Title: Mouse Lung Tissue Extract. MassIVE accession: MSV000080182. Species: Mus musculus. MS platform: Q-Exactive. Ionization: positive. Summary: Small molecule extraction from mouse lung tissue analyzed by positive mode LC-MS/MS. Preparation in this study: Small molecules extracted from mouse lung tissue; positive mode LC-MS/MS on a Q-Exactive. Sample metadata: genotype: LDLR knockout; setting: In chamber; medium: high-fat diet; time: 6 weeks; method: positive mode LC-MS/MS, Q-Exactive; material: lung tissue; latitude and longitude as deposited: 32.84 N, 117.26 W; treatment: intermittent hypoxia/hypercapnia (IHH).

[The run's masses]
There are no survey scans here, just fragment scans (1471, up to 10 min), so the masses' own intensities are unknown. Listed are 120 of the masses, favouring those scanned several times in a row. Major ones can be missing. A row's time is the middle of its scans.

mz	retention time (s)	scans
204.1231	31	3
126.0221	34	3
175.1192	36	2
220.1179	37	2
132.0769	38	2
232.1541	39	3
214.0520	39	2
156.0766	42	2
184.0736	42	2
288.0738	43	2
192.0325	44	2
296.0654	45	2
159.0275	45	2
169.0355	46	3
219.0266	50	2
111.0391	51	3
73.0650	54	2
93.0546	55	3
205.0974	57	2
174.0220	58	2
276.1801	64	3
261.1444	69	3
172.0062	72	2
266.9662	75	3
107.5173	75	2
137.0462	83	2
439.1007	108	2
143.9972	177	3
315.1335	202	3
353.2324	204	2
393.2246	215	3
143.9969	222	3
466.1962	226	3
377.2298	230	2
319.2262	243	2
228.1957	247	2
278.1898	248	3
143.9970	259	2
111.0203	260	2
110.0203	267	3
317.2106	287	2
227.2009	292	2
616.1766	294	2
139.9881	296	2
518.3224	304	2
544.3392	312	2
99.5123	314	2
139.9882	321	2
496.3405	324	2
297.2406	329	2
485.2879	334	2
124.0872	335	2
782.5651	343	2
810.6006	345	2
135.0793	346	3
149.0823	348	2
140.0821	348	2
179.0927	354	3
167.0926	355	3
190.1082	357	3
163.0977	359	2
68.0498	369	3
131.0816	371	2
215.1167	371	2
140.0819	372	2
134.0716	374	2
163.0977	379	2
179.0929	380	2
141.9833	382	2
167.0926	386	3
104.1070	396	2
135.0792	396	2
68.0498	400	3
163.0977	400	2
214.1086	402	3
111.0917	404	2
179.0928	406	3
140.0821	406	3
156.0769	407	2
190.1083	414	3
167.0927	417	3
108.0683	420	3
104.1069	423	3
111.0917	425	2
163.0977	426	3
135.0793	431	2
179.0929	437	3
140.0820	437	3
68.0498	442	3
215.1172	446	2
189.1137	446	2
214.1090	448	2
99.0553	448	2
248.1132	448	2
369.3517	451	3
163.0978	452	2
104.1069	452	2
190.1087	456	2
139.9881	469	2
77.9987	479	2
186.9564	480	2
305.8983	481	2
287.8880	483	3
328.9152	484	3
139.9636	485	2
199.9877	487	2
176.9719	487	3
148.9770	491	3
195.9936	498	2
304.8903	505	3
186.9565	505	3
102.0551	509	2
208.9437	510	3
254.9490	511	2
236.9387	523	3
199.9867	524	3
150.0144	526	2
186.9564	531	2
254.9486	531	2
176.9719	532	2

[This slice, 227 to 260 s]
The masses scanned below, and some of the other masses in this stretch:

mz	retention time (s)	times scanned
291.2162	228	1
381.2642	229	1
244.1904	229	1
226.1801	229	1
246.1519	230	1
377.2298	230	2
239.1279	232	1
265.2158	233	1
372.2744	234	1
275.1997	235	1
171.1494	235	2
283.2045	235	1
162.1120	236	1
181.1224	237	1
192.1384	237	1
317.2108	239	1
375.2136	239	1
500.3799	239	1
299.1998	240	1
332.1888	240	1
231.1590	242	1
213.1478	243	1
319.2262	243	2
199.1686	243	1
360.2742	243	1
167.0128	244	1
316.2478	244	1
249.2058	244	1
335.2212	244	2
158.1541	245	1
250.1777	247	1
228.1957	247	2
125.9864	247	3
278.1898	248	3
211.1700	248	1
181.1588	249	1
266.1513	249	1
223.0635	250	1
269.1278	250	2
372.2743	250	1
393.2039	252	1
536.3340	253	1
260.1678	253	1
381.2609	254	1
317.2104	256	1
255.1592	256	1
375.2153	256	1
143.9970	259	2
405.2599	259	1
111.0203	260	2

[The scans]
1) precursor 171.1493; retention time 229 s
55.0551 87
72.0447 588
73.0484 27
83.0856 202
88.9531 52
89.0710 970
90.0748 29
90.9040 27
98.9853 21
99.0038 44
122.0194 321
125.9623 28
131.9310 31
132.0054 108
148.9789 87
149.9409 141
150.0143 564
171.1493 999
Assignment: Tentatively 3-Cyclohexyl-1,1-dimethylurea, CN(C)C(=O)NC1CCCCC1 (C9H18N2O, [M+H]+). Confidence 0.62.
Possible structures for C9H18N2O [M+H]+ (probability):
3-Cyclohexyl-1,1-dimethylurea, CN(C)C(=O)NC1CCCCC1, p=62%
none of these, p=38%
Assigned peaks:
m/z 55.0551 C4H7+
m/z 72.0447 C3H6NO+
m/z 83.0856 C6H11+
m/z 89.0710 C3H9N2O+
m/z 171.1493 C9H19N2O+ (precursor)

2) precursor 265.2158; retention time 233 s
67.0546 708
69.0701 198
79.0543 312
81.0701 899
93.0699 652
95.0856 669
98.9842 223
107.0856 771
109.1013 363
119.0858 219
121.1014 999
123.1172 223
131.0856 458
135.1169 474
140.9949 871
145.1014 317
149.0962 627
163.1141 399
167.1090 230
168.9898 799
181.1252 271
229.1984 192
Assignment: The ion is C17H29O2+. Confidence 0.99.
Assigned peaks:
m/z 67.0546 C5H7+
m/z 69.0701 C5H9+
m/z 79.0543 C6H7+
m/z 81.0701 C6H9+
m/z 93.0699 C7H9+
m/z 95.0856 C7H11+
m/z 107.0856 C8H11+
m/z 109.1013 C8H13+
m/z 119.0858 C9H11+
m/z 121.1014 C9H13+
m/z 123.1172 C9H15+
m/z 131.0856 C10H11+
m/z 135.1169 C10H15+
m/z 145.1014 C11H13+
m/z 149.0962 C10H13O+

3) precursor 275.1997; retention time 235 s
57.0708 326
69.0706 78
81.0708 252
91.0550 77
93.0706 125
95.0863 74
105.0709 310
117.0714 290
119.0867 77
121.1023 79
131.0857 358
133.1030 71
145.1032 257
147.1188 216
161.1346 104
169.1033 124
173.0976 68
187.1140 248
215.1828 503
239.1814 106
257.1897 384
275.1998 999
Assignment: The ion is C18H27O2+. Confidence 1.00.
Assigned peaks:
m/z 57.0708 C4H9+
m/z 69.0706 C5H9+
m/z 81.0708 C6H9+
m/z 91.0550 C7H7+
m/z 93.0706 C7H9+
m/z 95.0863 C7H11+
m/z 105.0709 C8H9+
m/z 119.0867 C9H11+
m/z 121.1023 C9H13+
m/z 131.0857 C10H11+
m/z 257.1897 C18H25O+
m/z 275.1998 C18H27O2+ (precursor)

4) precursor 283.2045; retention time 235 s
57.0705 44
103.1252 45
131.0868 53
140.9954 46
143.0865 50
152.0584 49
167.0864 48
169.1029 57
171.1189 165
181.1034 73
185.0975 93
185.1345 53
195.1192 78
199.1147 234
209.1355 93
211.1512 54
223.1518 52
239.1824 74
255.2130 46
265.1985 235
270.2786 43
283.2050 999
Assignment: Best ion formula, uncertain: C20H27O+. Possibly formed in the source.

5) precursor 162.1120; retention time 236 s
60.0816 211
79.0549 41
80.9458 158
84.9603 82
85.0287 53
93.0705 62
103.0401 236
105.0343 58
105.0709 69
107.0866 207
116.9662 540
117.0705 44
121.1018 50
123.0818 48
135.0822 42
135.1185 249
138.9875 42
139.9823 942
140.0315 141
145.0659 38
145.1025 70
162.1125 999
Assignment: The ion is C7H16NO3+. Some main peaks are unassigned, so the spectrum may be mixed.

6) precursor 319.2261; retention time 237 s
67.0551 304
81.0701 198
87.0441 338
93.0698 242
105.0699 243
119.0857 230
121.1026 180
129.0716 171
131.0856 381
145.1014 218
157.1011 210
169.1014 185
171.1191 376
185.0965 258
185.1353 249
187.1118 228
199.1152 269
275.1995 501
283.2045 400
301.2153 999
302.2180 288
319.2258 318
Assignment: The ion is C20H31O3+. Confidence 1.00.
Assigned peaks:
m/z 67.0551 C5H7+
m/z 81.0701 C6H9+
m/z 87.0441 C4H7O2+
m/z 93.0698 C7H9+
m/z 105.0699 C8H9+
m/z 119.0857 C9H11+
m/z 131.0856 C10H11+
m/z 145.1014 C11H13+
m/z 157.1011 C12H13+
m/z 169.1014 C13H13+
m/z 187.1118 C13H15O+
m/z 275.1995 C18H27O2+
m/z 283.2045 C20H27O+
m/z 301.2153 C20H29O2+
m/z 319.2258 C20H31O3+ (precursor)

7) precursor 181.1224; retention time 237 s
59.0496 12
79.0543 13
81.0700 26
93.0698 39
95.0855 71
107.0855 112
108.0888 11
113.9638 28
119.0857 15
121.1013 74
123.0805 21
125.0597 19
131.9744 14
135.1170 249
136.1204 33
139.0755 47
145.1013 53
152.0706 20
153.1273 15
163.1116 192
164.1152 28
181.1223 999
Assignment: [M+H]+ of Dihydroactinidiolide (C11H16O2); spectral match. C1(C)(C)CCCC2(C)OC(=O)C=C12 Stereochemistry is not determined. Class: Organoheterocyclic compounds / Benzofurans.
Assigned peaks:
m/z 59.0496 C3H7O+
m/z 79.0543 C6H7+
m/z 81.0700 C6H9+
m/z 93.0698 C7H9+
m/z 95.0855 C7H11+
m/z 107.0855 C8H11+
m/z 119.0857 C9H11+
m/z 121.1013 C9H13+
m/z 123.0805 C8H11O+
m/z 125.0597 C7H9O2+
m/z 135.1170 C10H15+
m/z 139.0755 C8H11O2+
m/z 145.1013 C11H13+
m/z 153.1273 C10H17O+
m/z 163.1116 C11H15O+
m/z 181.1223 C11H17O2+ (precursor)

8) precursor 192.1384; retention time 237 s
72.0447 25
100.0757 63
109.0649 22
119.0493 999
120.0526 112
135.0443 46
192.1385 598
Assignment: The ion is C12H18NO+. Confidence 1.00. Likely class: Benzene and substituted derivatives.
Assigned peaks:
m/z 100.0757 C5H10NO+
m/z 119.0493 C8H7O+
m/z 192.1385 C12H18NO+ (precursor)

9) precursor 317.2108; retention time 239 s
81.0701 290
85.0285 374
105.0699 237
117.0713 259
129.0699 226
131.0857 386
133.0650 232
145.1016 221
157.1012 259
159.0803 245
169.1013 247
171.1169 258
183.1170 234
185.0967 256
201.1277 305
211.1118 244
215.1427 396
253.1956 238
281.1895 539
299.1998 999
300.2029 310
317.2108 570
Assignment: The ion is C20H29O3+. Confidence 1.00.
Assigned peaks:
m/z 81.0701 C6H9+
m/z 85.0285 C4H5O2+
m/z 105.0699 C8H9+
m/z 129.0699 C10H9+
m/z 131.0857 C10H11+
m/z 133.0650 C9H9O+
m/z 145.1016 C11H13+
m/z 157.1012 C12H13+
m/z 159.0803 C11H11O+
m/z 169.1013 C13H13+
m/z 171.1169 C13H15+
m/z 183.1170 C14H15+
m/z 185.0967 C13H13O+
m/z 201.1277 C14H17O+
m/z 215.1427 C15H19O+
m/z 253.1956 C19H25+
m/z 281.1895 C20H25O+
m/z 299.1998 C20H27O2+
m/z 317.2108 C20H29O3+ (precursor)

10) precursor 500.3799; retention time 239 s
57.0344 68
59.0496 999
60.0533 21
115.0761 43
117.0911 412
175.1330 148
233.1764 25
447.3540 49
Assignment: Likely PPG (8), CC(O)COC(C)COC(C)COC(C)COC(C)COC(C)COC(C)COC(C)CO (C24H50O9, [M+NH4]+). Confidence 0.72. Likely class: Organooxygen compounds.
Possible structures for C24H50O9 [M+NH4]+ (probability):
PPG (8), CC(O)COC(C)COC(C)COC(C)COC(C)COC(C)COC(C)COC(C)CO, p=72%
CC(O)COC(C)COC(C)COC(C)COCC(C)OCC(C)OCC(C)OCC(C)O, p=6%
none of these, p=22%
Assigned peaks:
m/z 57.0344 C3H5O+
m/z 59.0496 C3H7O+
m/z 115.0761 C6H11O2+
m/z 117.0911 C6H13O2+
m/z 175.1330 C9H19O3+

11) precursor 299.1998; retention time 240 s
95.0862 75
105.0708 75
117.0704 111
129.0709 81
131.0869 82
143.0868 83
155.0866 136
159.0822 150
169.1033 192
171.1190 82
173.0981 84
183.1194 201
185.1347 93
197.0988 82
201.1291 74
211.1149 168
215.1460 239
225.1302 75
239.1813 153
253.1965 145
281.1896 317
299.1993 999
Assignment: The ion is C20H27O2+. A better scan would help confirm this.

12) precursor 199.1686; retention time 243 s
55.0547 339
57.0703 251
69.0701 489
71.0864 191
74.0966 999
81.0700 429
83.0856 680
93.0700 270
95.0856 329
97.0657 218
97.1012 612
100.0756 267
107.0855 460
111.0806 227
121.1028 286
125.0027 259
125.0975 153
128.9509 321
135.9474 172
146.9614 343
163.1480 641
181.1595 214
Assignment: The ion is C12H23O2+. Confidence 1.00.
Assigned peaks:
m/z 55.0547 C4H7+
m/z 57.0703 C4H9+
m/z 69.0701 C5H9+
m/z 71.0864 C5H11+
m/z 81.0700 C6H9+
m/z 83.0856 C6H11+
m/z 93.0700 C7H9+
m/z 95.0856 C7H11+
m/z 97.0657 C6H9O+
m/z 97.1012 C7H13+
m/z 107.0855 C8H11+
m/z 111.0806 C7H11O+
m/z 163.1480 C12H19+
m/z 181.1595 C12H21O+

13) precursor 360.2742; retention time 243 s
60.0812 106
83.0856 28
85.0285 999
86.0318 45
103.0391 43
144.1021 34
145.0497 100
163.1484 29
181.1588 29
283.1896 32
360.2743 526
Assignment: [M+H]+ of CAR 12:0;O, C19H37NO5 (rule-based lipid annotation). Only the carbons, unsaturation and extra oxygens of the chain are known.
Assigned peaks:
m/z 60.0812 C3H10N+
m/z 85.0285 C4H5O2+
m/z 103.0391 C4H7O3+
m/z 145.0497 C6H9O4+
m/z 360.2743 C19H38NO5+ (precursor)

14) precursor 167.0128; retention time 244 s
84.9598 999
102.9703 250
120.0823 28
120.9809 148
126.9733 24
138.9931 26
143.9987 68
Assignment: Likely inorganic or metal-containing ion. Confidence 0.80.

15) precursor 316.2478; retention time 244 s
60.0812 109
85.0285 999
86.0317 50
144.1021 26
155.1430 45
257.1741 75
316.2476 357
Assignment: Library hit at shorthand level: CAR 10:0 | C17H33NO4 | [M+H]+. Compound class: acylcarnitine.
Assigned peaks:
m/z 60.0812 C3H10N+
m/z 85.0285 C4H5O2+
m/z 144.1021 C7H14NO2+
m/z 155.1430 C10H19O+
m/z 257.1741 C14H25O4+
m/z 316.2476 C17H34NO4+ (precursor)

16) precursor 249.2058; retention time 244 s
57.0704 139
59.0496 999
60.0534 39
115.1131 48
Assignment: Ion C13H29O4+, likely [M+H]+ of C13H28O4; structure open. Confidence 0.99. Likely class: Organooxygen compounds.
Possible structures for C13H28O4 [M+H]+ (probability):
Tri(propylene glycol) butyl ether, CCCCOCC(C)OCC(C)OCC(C)O, p=11%
2-[2-(2-butoxypropoxy)propoxy]propan-1-ol, CCCCOC(C)COC(C)COC(C)CO, p=4%
3-[3-(3-butoxypropoxy)propoxy]propan-1-ol, CCCCOCCCOCCCOCCCO, p=3%
none of these, p=82%
Assigned peaks:
m/z 57.0704 C4H9+
m/z 59.0496 C3H7O+

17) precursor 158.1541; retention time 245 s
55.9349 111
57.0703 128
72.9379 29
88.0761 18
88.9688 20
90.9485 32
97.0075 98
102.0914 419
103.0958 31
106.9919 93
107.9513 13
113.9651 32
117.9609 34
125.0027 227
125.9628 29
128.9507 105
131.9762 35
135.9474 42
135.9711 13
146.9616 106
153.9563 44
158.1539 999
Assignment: Ion C9H20NO+, likely [M+H]+ of C9H19NO; structure open.

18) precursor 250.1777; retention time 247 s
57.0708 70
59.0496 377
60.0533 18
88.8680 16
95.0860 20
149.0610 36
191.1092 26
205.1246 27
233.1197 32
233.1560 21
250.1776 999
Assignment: [M+Na]+ of C13H25NO2; a weak lead is 13-aminotridec-8-enoic acid, NCCCCC=CCCCCCCC(=O)O or something close to it. Confidence 0.60. Likely class: Fatty Acyls. Another ion of the same compound would help confirm this.
Assigned peaks:
m/z 57.0708 C4H9+
m/z 59.0496 C3H7O+
m/z 95.0860 C7H11+
m/z 250.1776 C13H25NNaO2+ (precursor)

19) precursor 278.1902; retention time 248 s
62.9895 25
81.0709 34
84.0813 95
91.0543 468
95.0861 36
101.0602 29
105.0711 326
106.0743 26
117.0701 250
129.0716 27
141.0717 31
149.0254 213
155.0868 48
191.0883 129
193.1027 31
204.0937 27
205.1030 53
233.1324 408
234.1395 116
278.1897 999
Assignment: The ion is C20H24N+. Confidence 1.00. Likely class: Dibenzocycloheptenes.
Assigned peaks:
m/z 81.0709 C6H9+
m/z 84.0813 C5H10N+
m/z 91.0543 C7H7+
m/z 95.0861 C7H11+
m/z 117.0701 C9H9+
m/z 155.0868 C12H11+
m/z 193.1027 C15H13+
m/z 233.1324 C18H17+
m/z 234.1395 C18H18+•
m/z 278.1897 C20H24N+ (precursor)

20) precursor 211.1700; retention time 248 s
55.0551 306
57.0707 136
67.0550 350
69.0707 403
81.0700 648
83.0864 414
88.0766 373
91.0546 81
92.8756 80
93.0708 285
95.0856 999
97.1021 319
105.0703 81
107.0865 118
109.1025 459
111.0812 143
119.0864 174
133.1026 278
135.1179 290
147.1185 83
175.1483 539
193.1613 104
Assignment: Probably FA 13:1;O, C13H24O3, as [M+H-H2O]+. Confidence 0.71.
Assigned peaks:
m/z 55.0551 C4H7+
m/z 57.0707 C4H9+
m/z 67.0550 C5H7+
m/z 69.0707 C5H9+
m/z 81.0700 C6H9+
m/z 83.0864 C6H11+
m/z 91.0546 C7H7+
m/z 93.0708 C7H9+
m/z 95.0856 C7H11+
m/z 97.1021 C7H13+
m/z 105.0703 C8H9+
m/z 107.0865 C8H11+
m/z 111.0812 C7H11O+
m/z 135.1179 C10H15+
m/z 175.1483 C13H19+

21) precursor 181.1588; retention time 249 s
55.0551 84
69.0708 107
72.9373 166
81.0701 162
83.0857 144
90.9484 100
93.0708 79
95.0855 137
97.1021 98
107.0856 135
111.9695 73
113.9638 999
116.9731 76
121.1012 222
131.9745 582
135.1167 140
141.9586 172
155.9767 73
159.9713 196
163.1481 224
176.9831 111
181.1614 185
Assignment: The ion is C12H21O+. Some main peaks are unassigned, so the spectrum may be mixed.

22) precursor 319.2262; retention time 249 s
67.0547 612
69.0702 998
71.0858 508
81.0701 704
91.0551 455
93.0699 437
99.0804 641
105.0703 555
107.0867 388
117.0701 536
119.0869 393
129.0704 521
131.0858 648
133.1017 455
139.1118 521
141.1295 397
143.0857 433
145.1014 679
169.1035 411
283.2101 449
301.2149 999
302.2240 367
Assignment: The ion is C20H31O3+. Confidence 1.00.
Assigned peaks:
m/z 67.0547 C5H7+
m/z 69.0702 C5H9+
m/z 71.0858 C5H11+
m/z 81.0701 C6H9+
m/z 91.0551 C7H7+
m/z 93.0699 C7H9+
m/z 99.0804 C6H11O+
m/z 105.0703 C8H9+
m/z 107.0867 C8H11+
m/z 117.0701 C9H9+
m/z 129.0704 C10H9+
m/z 131.0858 C10H11+
m/z 133.1017 C10H13+
m/z 139.1118 C9H15O+
m/z 143.0857 C11H11+
m/z 145.1014 C11H13+
m/z 301.2149 C20H29O2+
m/z 302.2240 C20H30O2+•

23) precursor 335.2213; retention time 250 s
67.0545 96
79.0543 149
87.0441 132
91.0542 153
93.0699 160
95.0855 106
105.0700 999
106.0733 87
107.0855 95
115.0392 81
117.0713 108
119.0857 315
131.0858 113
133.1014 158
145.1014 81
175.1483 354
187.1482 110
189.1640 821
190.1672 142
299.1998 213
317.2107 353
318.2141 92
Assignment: The ion is C20H31O4+. Confidence 1.00.
Possible structures for C20H32O5 [M+H-H2O]+ (probability):
PGI2, CCCCCC(O)C=CC1C(O)CC2OC(=CCCCC(=O)O)CC21, p=28%
CCCCCC(O)C=CC1C(O)CC2OC(=CCCC(=O)O)CCC21, p=6%
none of these, p=66%
Assigned peaks:
m/z 67.0545 C5H7+
m/z 79.0543 C6H7+
m/z 87.0441 C4H7O2+
m/z 91.0542 C7H7+
m/z 93.0699 C7H9+
m/z 95.0855 C7H11+
m/z 105.0700 C8H9+
m/z 107.0855 C8H11+
m/z 115.0392 C5H7O3+
m/z 119.0857 C9H11+
m/z 131.0858 C10H11+
m/z 133.1014 C10H13+
m/z 145.1014 C11H13+
m/z 175.1483 C13H19+
m/z 187.1482 C14H19+
m/z 189.1640 C14H21+
m/z 299.1998 C20H27O2+
m/z 317.2107 C20H29O3+

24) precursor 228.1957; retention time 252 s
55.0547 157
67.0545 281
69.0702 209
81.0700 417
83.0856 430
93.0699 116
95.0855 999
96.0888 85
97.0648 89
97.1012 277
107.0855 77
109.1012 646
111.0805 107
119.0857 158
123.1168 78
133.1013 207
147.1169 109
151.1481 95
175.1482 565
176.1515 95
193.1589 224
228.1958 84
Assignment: Elutes with scan 18, and together they fit one molecule, C13H25NO2, as [M+Na]+ there and [M+H]+ here. That would make the ion C13H26NO2+.
Assigned peaks:
m/z 55.0547 C4H7+
m/z 67.0545 C5H7+
m/z 69.0702 C5H9+
m/z 81.0700 C6H9+
m/z 83.0856 C6H11+
m/z 93.0699 C7H9+
m/z 95.0855 C7H11+
m/z 97.0648 C6H9O+
m/z 97.1012 C7H13+
m/z 107.0855 C8H11+
m/z 109.1012 C8H13+
m/z 111.0805 C7H11O+
m/z 119.0857 C9H11+
m/z 123.1168 C9H15+
m/z 133.1013 C10H13+
m/z 147.1169 C11H15+
m/z 151.1481 C11H19+
m/z 175.1482 C13H19+
m/z 193.1589 C13H21O+
m/z 228.1958 C13H26NO2+ (precursor)

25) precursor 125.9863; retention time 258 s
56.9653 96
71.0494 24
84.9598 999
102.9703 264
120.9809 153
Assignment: Reads as calcium adduct ion (CaC3H4NO2+). Confidence 0.65.

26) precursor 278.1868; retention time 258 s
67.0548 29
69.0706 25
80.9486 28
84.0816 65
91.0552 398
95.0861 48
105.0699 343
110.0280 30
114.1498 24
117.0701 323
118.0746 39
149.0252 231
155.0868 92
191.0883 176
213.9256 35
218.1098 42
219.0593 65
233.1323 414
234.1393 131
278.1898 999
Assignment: Fragments with one fitting formula: 117.0701 C9H9+, 105.0699 C8H9+, 95.0861 C7H11+, 91.0552 C7H7+, 84.0816 C5H10N+, 69.0706 C5H9+, 67.0548 C5H7+. Possible markers: 91.0552 (benzyl or tropylium), 84.0816 (lysine or pipecolate immonium).

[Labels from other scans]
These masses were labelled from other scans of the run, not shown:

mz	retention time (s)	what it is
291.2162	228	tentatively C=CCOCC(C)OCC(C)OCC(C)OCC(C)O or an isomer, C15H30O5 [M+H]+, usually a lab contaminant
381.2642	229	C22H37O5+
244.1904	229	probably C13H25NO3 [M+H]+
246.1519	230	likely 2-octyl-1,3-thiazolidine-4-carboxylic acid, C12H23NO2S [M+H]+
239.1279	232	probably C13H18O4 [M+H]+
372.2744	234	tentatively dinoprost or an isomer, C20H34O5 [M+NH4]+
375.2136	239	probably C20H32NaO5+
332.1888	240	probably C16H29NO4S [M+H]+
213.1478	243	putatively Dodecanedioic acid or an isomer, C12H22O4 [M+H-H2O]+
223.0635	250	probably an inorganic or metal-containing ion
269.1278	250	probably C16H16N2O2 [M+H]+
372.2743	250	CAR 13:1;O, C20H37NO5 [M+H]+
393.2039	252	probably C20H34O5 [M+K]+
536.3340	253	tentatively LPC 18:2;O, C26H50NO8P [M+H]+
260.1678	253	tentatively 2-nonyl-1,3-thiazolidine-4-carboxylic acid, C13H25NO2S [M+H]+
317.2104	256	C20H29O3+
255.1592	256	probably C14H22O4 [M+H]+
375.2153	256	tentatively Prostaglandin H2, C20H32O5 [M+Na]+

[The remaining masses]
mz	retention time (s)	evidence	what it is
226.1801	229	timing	probably [M+H-H2O]+ of the molecule that gives 244.1904 (C13H25NO3)
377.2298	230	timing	probably [M+Na]+ of the molecule that gives 372.2744 (tentatively dinoprost or an isomer)
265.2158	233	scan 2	C17H29O2+
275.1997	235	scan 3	C18H27O2+
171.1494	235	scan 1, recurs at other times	tentatively 3-Cyclohexyl-1,1-dimethylurea, C9H18N2O [M+H]+ (perhaps background, or a peak's tail)
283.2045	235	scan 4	tentatively C20H27O+
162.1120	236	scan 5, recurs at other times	probably C7H16NO3+ (the spectrum may be mixed) (perhaps background, or a peak's tail)
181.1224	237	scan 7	putatively Dihydroactinidiolide, C11H16O2 [M+H]+
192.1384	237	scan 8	C12H18NO+
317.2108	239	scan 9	C20H29O3+
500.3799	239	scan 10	likely PPG (8), C24H50O9 [M+NH4]+, usually a lab contaminant
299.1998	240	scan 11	probably C20H27O2+
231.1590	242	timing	probably [M+H]+ of the molecule that gives 213.1478 (putatively Dodecanedioic acid or an isomer)
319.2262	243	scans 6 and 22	C20H31O3+
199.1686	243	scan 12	C12H23O2+
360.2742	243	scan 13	CAR 12:0;O, C19H37NO5 [M+H]+
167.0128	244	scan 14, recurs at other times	probably an inorganic or metal-containing ion (perhaps background, or a peak's tail)
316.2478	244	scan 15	putatively CAR 10:0, C17H33NO4 [M+H]+
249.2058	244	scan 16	probably C13H28O4 [M+H]+
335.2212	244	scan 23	C20H31O4+
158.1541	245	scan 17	probably C9H19NO [M+H]+
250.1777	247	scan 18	tentatively 13-aminotridec-8-enoic acid or an isomer, C13H25NO2 [M+Na]+
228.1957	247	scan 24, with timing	probably [M+H]+ of the molecule that gives 250.1777 (tentatively 13-aminotridec-8-enoic acid or an isomer)
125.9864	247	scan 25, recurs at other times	probably a calcium adduct ion (perhaps background, or a peak's tail)
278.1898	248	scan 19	C20H24N+
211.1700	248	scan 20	likely FA 13:1;O, C13H24O3 [M+H-H2O]+
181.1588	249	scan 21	probably C12H21O+ (the spectrum may be mixed)
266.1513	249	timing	probably [M+K]+ of the molecule that gives 250.1777 (tentatively 13-aminotridec-8-enoic acid or an isomer)
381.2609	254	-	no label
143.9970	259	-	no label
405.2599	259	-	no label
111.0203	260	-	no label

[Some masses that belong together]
- At 229 s, 2 masses probably come from one molecule, C13H25NO3: 244.1904 [M+H]+ and 226.1801 [M+H-H2O]+.
- At 234 s, 2 masses probably come from one molecule, tentatively dinoprost or an isomer (C20H34O5): 372.2744 [M+NH4]+ and 377.2298 [M+Na]+.
- At 243 s, 2 masses probably come from one molecule, putatively Dodecanedioic acid or an isomer (C12H22O4): 213.1478 [M+H-H2O]+ and 231.1590 [M+H]+.
- At 247 s, 3 masses probably come from one molecule, tentatively 13-aminotridec-8-enoic acid or an isomer (C13H25NO2): 250.1777 [M+Na]+, 228.1957 [M+H]+ and 266.1513 [M+K]+.